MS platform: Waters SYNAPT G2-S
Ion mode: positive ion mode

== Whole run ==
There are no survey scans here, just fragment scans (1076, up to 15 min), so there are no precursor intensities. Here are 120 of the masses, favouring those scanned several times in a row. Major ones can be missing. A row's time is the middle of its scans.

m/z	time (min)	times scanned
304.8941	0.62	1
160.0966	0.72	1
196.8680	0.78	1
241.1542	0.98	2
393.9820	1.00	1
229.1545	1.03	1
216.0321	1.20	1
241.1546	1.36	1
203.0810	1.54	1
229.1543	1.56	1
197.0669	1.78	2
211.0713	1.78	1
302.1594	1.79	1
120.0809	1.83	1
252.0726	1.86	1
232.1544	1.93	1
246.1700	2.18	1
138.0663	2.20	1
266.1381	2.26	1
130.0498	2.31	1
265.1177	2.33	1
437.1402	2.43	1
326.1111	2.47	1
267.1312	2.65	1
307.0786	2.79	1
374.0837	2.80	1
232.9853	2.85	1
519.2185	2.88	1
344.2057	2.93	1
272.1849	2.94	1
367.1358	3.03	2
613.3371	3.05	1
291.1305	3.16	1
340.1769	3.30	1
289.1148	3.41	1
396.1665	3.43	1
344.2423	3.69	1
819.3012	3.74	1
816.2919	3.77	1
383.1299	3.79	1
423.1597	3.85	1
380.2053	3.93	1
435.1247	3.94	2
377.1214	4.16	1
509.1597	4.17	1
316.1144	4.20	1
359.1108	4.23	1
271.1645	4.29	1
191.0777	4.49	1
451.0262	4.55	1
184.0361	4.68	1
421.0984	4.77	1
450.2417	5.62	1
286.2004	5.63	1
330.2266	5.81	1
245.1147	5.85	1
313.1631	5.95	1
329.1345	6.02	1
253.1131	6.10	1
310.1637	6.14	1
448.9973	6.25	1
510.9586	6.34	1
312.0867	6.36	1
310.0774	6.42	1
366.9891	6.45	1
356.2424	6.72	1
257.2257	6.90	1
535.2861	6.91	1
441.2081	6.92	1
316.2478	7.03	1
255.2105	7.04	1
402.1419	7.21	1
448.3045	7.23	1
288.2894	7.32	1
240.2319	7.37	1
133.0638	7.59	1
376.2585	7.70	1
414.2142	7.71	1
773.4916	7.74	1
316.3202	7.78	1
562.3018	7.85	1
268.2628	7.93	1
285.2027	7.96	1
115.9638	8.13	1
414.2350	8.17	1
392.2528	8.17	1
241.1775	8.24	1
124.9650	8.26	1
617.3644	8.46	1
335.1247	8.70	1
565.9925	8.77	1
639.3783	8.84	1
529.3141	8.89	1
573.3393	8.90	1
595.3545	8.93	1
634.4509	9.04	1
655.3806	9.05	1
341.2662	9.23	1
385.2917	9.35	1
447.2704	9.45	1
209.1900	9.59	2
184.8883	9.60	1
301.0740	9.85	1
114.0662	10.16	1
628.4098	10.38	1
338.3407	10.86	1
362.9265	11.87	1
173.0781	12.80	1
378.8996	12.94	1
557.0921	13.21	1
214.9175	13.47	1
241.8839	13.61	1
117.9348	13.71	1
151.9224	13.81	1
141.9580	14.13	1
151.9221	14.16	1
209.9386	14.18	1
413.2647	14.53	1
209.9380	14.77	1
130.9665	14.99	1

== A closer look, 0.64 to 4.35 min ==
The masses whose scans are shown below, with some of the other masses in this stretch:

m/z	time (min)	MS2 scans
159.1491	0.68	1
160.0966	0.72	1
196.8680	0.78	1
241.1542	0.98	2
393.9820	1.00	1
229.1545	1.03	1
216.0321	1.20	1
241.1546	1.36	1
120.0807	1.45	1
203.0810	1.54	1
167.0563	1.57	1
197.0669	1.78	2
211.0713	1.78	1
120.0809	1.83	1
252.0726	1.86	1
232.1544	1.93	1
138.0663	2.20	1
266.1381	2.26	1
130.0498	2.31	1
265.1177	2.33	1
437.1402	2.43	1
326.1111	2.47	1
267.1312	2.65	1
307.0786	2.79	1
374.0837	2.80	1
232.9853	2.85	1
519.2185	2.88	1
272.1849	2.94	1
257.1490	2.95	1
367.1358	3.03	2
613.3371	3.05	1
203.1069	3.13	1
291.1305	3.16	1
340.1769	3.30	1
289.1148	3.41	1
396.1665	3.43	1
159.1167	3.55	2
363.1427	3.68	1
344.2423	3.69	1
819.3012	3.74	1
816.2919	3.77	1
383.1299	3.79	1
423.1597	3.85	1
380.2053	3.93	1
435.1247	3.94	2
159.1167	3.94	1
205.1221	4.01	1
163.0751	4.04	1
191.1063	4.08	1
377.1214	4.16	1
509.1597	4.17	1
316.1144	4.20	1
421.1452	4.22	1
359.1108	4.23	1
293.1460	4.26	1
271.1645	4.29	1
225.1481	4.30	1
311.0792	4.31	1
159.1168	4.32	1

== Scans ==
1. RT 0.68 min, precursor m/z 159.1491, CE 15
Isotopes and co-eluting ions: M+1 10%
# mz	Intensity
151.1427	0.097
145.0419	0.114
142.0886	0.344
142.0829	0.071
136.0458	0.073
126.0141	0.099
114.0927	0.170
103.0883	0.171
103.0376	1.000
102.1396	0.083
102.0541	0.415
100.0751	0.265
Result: Best ion formula, uncertain: C8H19N2O+. This scan alone may not settle the call. Much of the strong signal is not assigned to this ion.

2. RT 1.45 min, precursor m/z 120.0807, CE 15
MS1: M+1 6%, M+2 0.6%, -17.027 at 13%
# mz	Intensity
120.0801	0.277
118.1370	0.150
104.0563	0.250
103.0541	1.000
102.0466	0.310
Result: Ion formula C8H10N+; adduct and structure open. (p = 1.00).
Annotated peaks:
m/z 103.0541 C8H7+ (NH3 lost)
m/z 120.0801 C8H10N+ precursor

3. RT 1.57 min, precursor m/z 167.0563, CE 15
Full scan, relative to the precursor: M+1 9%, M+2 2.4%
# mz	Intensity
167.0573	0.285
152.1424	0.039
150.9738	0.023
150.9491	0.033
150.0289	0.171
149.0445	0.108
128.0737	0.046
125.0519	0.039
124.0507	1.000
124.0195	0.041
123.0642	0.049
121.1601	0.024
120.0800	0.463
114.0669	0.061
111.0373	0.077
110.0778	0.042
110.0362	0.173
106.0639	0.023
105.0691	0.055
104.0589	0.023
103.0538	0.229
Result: C6H7N4O2+; most likely C6H6N4O2 as [M+H]+. No structure assigned. (p = 0.95).
Ranked candidates for C6H6N4O2 [M+H]+:
16% 3-Methylxanthine, Cn1c(=O)[nH]c(=O)c2[nH]cnc21
9% 7-methylxanthine, Cn1cnc2nc(O)nc(O)c21
7% 1-Methylxanthine, Cn1c(=O)[nH]c2nc[nH]c2c1=O
3% 2-methoxy-1,7-dihydropurin-6-one, COc1nc2nc[nH]c2c(=O)[nH]1
65% not listed
Annotated peaks:
m/z 124.0507 C5H6N3O+ (HNCO lost)
m/z 150.0289 C6H4N3O2+ (NH3 lost)
m/z 167.0573 C6H7N4O2+ precursor

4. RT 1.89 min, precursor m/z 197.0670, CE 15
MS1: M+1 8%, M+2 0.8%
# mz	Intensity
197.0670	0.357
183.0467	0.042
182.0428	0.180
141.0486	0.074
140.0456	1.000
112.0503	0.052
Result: Ion formula C7H9N4O3+; adduct and structure open. (p = 1.00). Class: Imidazopyrimidines.
Annotated peaks:
m/z 112.0503 C4H6N3O+ (C3H3NO2 lost)
m/z 140.0456 C5H6N3O2+ (C2H3NO lost)
m/z 197.0670 C7H9N4O3+ precursor

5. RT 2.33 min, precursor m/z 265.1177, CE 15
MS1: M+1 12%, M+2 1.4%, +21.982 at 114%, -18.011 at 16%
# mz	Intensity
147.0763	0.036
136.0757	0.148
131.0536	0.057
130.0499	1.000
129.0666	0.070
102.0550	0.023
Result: C13H16N2O4, seen as [M+H]+; assigned to Phenylacetylglutamine, NC(=O)CCC(NC(=O)Cc1ccccc1)C(=O)O. (p = 0.94). Class: Carboxylic acids and derivatives.
Ranked candidates for C13H16N2O4 [M+H]+:
94% Phenylacetylglutamine, NC(=O)CCC(NC(=O)Cc1ccccc1)C(=O)O
6% not listed
Annotated peaks:
m/z 129.0666 C5H9N2O2+ (C8H8O2 lost)
m/z 130.0499 C5H8NO3+ (C8H9NO lost)
m/z 136.0757 C8H10NO+ (C5H7NO3 lost)

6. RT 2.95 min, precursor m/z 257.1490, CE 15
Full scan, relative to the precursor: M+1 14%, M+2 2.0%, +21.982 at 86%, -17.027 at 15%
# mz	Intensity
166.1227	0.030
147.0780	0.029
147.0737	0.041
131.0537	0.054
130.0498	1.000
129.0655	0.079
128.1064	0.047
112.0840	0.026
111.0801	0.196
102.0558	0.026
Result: C12H21N2O4+; most likely C12H20N2O4 as [M+H]+. No structure assigned. (p = 0.94). Class: Carboxylic acids and derivatives.
Ranked candidates for C12H20N2O4 [M+H]+:
8% C=CCCCCC(=O)NC(CCC(N)=O)C(=O)O (in silico)
3% N(2)-[(2E)-3-methylhex-2-enoyl]-glutamine, CCCC(C)=CC(=O)NC(CCC(N)=O)C(=O)O
89% not listed
Annotated peaks:
m/z 111.0801 C7H11O+ (C5H10N2O3 lost)
m/z 128.1064 C7H14NO+ (C5H7NO3 lost)
m/z 129.0655 C5H9N2O2+ (C7H12O2 lost)
m/z 130.0498 C5H8NO3+ (C7H13NO lost)

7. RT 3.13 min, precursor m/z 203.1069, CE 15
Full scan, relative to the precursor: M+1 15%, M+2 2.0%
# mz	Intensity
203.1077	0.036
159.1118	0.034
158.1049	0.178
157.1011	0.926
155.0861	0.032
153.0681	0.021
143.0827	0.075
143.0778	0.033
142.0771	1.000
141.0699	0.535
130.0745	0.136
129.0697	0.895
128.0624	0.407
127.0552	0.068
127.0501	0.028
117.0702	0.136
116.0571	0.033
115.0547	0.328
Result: Ion formula C13H15O2+; adduct and structure open. (p = 1.00).
Annotated peaks:
m/z 115.0547 C9H7+ (C4H8O2 lost)
m/z 117.0702 C9H9+ (C4H6O2 lost)
m/z 127.0552 C10H7+ (C3H8O2 lost)
m/z 129.0697 C10H9+ (C3H6O2 lost)
m/z 141.0699 C11H9+ (C2H6O2 lost)
m/z 157.1011 C12H13+ (CH2O2 lost)
m/z 203.1077 C13H15O2+ precursor

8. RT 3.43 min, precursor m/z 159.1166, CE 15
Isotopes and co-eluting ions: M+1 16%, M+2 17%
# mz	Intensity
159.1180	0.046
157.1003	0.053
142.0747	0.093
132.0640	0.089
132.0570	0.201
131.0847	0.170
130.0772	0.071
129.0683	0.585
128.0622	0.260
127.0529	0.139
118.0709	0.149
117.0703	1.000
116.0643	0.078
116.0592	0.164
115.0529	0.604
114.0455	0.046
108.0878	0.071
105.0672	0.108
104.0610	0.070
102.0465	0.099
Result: Ion formula C12H15+; adduct and structure open. (p = 1.00).
Annotated peaks:
m/z 115.0529 C9H7+ (C3H8 lost)
m/z 117.0703 C9H9+ (C3H6 lost)
m/z 131.0847 C10H11+ (C2H4 lost)
m/z 159.1180 C12H15+ precursor

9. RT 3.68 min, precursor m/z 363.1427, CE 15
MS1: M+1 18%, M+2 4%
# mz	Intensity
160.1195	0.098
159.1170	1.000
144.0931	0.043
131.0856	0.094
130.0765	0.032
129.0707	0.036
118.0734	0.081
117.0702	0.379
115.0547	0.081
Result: Ion formula C19H23O7+; adduct and structure open. (p = 0.98).
Annotated peaks:
m/z 115.0547 C9H7+
m/z 117.0702 C9H9+
m/z 131.0856 C10H11+
m/z 159.1170 C12H15+

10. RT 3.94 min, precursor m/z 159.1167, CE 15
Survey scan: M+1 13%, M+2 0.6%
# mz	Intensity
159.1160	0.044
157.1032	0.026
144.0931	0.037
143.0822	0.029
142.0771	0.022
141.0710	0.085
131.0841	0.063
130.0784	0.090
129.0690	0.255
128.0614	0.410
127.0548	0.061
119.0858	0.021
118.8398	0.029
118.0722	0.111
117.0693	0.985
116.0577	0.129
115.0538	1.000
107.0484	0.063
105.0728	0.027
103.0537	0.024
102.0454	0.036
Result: Ion formula C12H15+; adduct and structure open. Possibly formed in the source. (p = 1.00).
Annotated peaks:
m/z 115.0538 C9H7+ (C3H8 lost)
m/z 117.0693 C9H9+ (C3H6 lost)
m/z 129.0690 C10H9+ (C2H6 lost)
m/z 159.1160 C12H15+ precursor

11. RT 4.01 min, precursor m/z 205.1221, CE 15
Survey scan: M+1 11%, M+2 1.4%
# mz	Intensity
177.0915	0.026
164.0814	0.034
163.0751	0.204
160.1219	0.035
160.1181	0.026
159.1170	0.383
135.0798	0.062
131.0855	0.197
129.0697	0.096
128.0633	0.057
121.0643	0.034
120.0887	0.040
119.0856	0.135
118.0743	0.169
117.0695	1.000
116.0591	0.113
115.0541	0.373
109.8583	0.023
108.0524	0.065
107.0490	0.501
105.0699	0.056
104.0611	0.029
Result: Ion formula C13H17O2+; adduct and structure open. (p = 1.00). Class: Phenylpropanoic acids.
Annotated peaks:
m/z 105.0699 C8H9+ (C5H8O2 lost)
m/z 107.0490 C7H7O+ (C6H10O lost)
m/z 115.0541 C9H7+ (C4H10O2 lost)
m/z 117.0695 C9H9+ (C4H8O2 lost)
m/z 119.0856 C9H11+ (C4H6O2 lost)
m/z 129.0697 C10H9+ (C3H8O2 lost)
m/z 131.0855 C10H11+ (C3H6O2 lost)
m/z 135.0798 C9H11O+ (C4H6O lost)
m/z 159.1170 C12H15+ (CH2O2 lost)
m/z 163.0751 C10H11O2+ (C3H6 lost)

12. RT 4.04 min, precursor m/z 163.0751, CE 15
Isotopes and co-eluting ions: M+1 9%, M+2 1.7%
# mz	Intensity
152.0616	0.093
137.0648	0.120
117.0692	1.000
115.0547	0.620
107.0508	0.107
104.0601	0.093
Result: Ion formula C10H11O2+; adduct and structure open. Possibly formed in the source. (p = 1.00).
Annotated peaks:
m/z 115.0547 C9H7+ (CH4O2 lost)
m/z 117.0692 C9H9+ (CH2O2 lost)

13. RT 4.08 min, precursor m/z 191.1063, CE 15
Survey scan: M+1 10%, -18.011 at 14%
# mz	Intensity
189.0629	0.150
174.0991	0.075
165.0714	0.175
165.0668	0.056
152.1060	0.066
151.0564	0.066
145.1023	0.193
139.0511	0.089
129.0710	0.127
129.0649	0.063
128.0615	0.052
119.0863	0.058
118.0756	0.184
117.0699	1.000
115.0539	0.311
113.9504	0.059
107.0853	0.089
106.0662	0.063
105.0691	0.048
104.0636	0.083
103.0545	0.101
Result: Ion formula C12H15O2+; adduct and structure open. (p = 0.98).
Ranked candidates for C12H14O2 [M+H]+:
11% [(E)-3-phenylprop-2-enyl] propanoate, CCC(=O)OCC=Cc1ccccc1
89% not listed
Annotated peaks:
m/z 103.0545 C8H7+ (C4H8O2 lost)
m/z 105.0691 C8H9+ (C4H6O2 lost)
m/z 107.0853 C8H11+ (C4H4O2 lost)
m/z 115.0539 C9H7+ (C3H8O2 lost)
m/z 117.0699 C9H9+ (C3H6O2 lost)
m/z 119.0863 C9H11+ (C3H4O2 lost)
m/z 129.0710 C10H9+ (C2H6O2 lost)
m/z 145.1023 C11H13+ (CH2O2 lost)

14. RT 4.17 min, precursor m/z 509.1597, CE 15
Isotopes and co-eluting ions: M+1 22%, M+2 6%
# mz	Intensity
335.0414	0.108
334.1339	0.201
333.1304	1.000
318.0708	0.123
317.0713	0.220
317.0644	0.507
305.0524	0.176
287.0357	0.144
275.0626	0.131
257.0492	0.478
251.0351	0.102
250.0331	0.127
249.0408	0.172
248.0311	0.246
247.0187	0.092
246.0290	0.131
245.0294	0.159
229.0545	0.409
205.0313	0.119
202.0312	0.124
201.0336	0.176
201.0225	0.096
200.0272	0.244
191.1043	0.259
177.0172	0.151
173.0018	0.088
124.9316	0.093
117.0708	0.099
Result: Best ion formula, uncertain: C22H30NaO12+. This scan alone may not settle the call. (p = 0.82).
Annotated peaks:
m/z 117.0708 C9H9+
m/z 191.1043 C10H16NaO2+
m/z 205.0313 C5H10NaO7+
m/z 229.0545 C6H13O9+
m/z 245.0294 C9H9O8+
m/z 249.0408 C12H9O6+
m/z 257.0492 C7H13O10+
m/z 275.0626 C7H15O11+
m/z 287.0357 C9H12NaO9+
m/z 305.0524 C11H13O10+
m/z 317.0644 C14H14NaO7+ (C8H16O5 lost)
m/z 317.0713 C9H17O12+ (C13H13Na lost)
m/z 333.1304 C16H22NaO6+ (C6H8O6 lost)

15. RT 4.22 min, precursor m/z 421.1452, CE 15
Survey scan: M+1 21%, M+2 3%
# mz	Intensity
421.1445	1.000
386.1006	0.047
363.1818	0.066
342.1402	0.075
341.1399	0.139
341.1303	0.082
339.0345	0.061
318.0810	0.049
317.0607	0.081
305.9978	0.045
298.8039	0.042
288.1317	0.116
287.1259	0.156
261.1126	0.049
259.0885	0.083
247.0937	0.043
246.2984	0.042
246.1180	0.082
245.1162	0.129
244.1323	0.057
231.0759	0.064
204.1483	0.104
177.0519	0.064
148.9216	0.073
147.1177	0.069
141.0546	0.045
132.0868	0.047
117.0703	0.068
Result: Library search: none. No formula scored well. Fragments with one fitting formula: 147.1177 C11H15+, 117.0703 C9H9+.

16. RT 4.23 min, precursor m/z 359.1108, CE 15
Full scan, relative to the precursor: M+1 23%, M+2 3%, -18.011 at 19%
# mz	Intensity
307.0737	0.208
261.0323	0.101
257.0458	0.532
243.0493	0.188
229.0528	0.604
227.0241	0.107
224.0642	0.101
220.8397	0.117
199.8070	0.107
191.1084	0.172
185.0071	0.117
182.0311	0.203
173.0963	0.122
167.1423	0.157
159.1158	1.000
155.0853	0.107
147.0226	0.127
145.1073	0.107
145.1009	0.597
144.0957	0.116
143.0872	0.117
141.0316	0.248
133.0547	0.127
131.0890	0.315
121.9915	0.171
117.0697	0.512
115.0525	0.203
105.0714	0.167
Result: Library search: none. No formula scored well. Fragments with one fitting formula: 145.1073 C5H13N4O+, 117.0697 C9H9+.

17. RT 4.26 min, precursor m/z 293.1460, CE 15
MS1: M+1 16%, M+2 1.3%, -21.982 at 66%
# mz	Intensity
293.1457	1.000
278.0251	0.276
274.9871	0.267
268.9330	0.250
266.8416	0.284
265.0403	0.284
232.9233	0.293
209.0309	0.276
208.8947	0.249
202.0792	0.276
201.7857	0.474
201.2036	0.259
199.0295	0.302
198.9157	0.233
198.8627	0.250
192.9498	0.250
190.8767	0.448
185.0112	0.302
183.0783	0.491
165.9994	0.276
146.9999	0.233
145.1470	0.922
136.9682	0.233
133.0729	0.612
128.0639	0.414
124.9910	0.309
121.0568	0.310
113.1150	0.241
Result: Best ion formula, uncertain: C13H22N2NaO4+. This scan alone may not settle the call. Much of the strong signal is not assigned to this ion.

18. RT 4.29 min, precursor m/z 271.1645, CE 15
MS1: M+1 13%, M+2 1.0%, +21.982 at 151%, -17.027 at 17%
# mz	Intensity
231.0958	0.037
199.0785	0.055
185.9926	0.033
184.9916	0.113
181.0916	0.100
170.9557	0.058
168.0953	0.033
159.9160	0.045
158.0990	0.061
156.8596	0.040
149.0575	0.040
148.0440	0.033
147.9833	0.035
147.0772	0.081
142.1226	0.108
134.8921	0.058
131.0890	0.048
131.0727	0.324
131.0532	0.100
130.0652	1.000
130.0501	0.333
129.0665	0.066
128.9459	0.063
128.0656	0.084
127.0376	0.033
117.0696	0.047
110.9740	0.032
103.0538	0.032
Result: C13H23N2O4+; most likely C13H22N2O4 as [M+H]+. No structure assigned. This scan alone may not settle the call. (p = 0.72).
Annotated peaks:
m/z 117.0696 C9H9+
m/z 129.0665 C5H9N2O2+ (C8H14O2 lost)
m/z 130.0501 C5H8NO3+ (C8H15NO lost)
m/z 130.0652 C9H8N+
m/z 142.1226 C8H16NO+ (C5H7NO3 lost)
m/z 147.0772 C5H11N2O3+ (C8H12O lost)

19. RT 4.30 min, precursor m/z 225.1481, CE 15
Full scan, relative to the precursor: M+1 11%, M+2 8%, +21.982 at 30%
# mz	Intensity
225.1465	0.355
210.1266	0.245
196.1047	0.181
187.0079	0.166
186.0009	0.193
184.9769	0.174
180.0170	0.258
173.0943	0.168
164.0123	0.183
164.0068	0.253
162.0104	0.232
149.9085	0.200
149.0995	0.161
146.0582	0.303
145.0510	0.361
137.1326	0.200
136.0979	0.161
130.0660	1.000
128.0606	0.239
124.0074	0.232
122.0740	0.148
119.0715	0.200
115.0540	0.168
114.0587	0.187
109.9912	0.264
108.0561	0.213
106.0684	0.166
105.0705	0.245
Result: Best ion formula, uncertain: C13H21O3+. This spectrum alone may not be enough to confirm it. Much of the strong signal is not assigned to this ion.

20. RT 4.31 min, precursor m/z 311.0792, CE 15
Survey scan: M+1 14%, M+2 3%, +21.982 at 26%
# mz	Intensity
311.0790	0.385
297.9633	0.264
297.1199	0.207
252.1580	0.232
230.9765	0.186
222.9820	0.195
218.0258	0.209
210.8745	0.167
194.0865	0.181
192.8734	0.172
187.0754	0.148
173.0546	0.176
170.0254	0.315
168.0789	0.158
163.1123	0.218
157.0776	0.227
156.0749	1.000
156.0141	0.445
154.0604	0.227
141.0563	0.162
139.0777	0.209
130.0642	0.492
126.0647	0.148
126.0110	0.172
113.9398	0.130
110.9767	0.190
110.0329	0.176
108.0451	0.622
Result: Best ion formula, uncertain: C12H15N4O4S+.

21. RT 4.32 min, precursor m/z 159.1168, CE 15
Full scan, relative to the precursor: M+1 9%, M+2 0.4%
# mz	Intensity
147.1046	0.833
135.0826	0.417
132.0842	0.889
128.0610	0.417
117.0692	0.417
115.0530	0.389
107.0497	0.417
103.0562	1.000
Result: Ion formula C12H15+; adduct and structure open. This scan alone may not settle the call. Much of the strong signal is not assigned to this ion.

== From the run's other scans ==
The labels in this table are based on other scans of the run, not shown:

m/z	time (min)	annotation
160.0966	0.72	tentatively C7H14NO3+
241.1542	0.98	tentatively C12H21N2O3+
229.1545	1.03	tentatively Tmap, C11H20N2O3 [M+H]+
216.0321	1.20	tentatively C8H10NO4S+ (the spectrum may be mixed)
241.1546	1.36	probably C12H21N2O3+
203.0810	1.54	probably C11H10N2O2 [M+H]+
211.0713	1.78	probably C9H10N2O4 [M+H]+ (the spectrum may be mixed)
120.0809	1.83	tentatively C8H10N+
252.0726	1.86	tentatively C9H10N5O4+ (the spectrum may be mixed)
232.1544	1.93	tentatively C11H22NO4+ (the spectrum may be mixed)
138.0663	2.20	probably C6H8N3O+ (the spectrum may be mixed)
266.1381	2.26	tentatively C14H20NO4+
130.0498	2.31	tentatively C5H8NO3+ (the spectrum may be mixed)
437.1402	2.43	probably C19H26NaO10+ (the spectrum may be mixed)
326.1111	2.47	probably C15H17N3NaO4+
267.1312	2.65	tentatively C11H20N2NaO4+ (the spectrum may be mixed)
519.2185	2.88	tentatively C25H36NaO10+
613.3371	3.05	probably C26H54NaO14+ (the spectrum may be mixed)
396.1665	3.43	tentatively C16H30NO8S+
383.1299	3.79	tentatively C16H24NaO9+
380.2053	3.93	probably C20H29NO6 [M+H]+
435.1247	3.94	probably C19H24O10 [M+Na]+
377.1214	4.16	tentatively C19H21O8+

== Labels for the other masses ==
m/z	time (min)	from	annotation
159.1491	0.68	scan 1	tentatively C8H19N2O+ (the spectrum may be mixed)
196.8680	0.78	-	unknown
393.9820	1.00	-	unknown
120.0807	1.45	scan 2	C8H10N+
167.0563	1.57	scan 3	probably C6H6N4O2 [M+H]+
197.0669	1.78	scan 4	C7H9N4O3+
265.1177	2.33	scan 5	Phenylacetylglutamine, C13H16N2O4 [M+H]+
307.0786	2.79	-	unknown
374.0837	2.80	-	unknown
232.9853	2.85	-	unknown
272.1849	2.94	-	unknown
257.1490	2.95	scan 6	probably C12H20N2O4 [M+H]+
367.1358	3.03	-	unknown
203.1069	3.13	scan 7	C13H15O2+
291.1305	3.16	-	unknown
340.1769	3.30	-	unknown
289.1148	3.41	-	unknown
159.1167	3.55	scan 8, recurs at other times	C12H15+ (perhaps background, or a peak's tail)
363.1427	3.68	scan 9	C19H23O7+
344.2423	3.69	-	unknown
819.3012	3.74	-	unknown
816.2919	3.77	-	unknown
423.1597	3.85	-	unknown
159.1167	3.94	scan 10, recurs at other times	C12H15+ (perhaps background, or a peak's tail)
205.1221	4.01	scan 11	C13H17O2+
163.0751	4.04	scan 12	C10H11O2+
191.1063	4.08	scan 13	C12H15O2+
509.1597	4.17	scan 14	tentatively C22H30NaO12+
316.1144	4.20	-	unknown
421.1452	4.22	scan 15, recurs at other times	unknown (perhaps background, or a peak's tail)
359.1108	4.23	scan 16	unknown
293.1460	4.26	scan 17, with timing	probably [M+Na]+ of the molecule that gives 271.1645 (C13H22N2O4)
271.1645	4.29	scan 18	probably C13H22N2O4 [M+H]+
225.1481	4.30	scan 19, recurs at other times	tentatively C13H21O3+ (the spectrum may be mixed) (perhaps background, or a peak's tail)
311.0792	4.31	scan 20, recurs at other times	tentatively C12H15N4O4S+ (perhaps background, or a peak's tail)
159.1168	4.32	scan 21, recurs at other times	probably C12H15+ (the spectrum may be mixed) (perhaps background, or a peak's tail)

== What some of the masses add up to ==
- At 4.29 min, 2 masses probably come from one molecule, C13H22N2O4: 271.1645 [M+H]+ and 293.1460 [M+Na]+.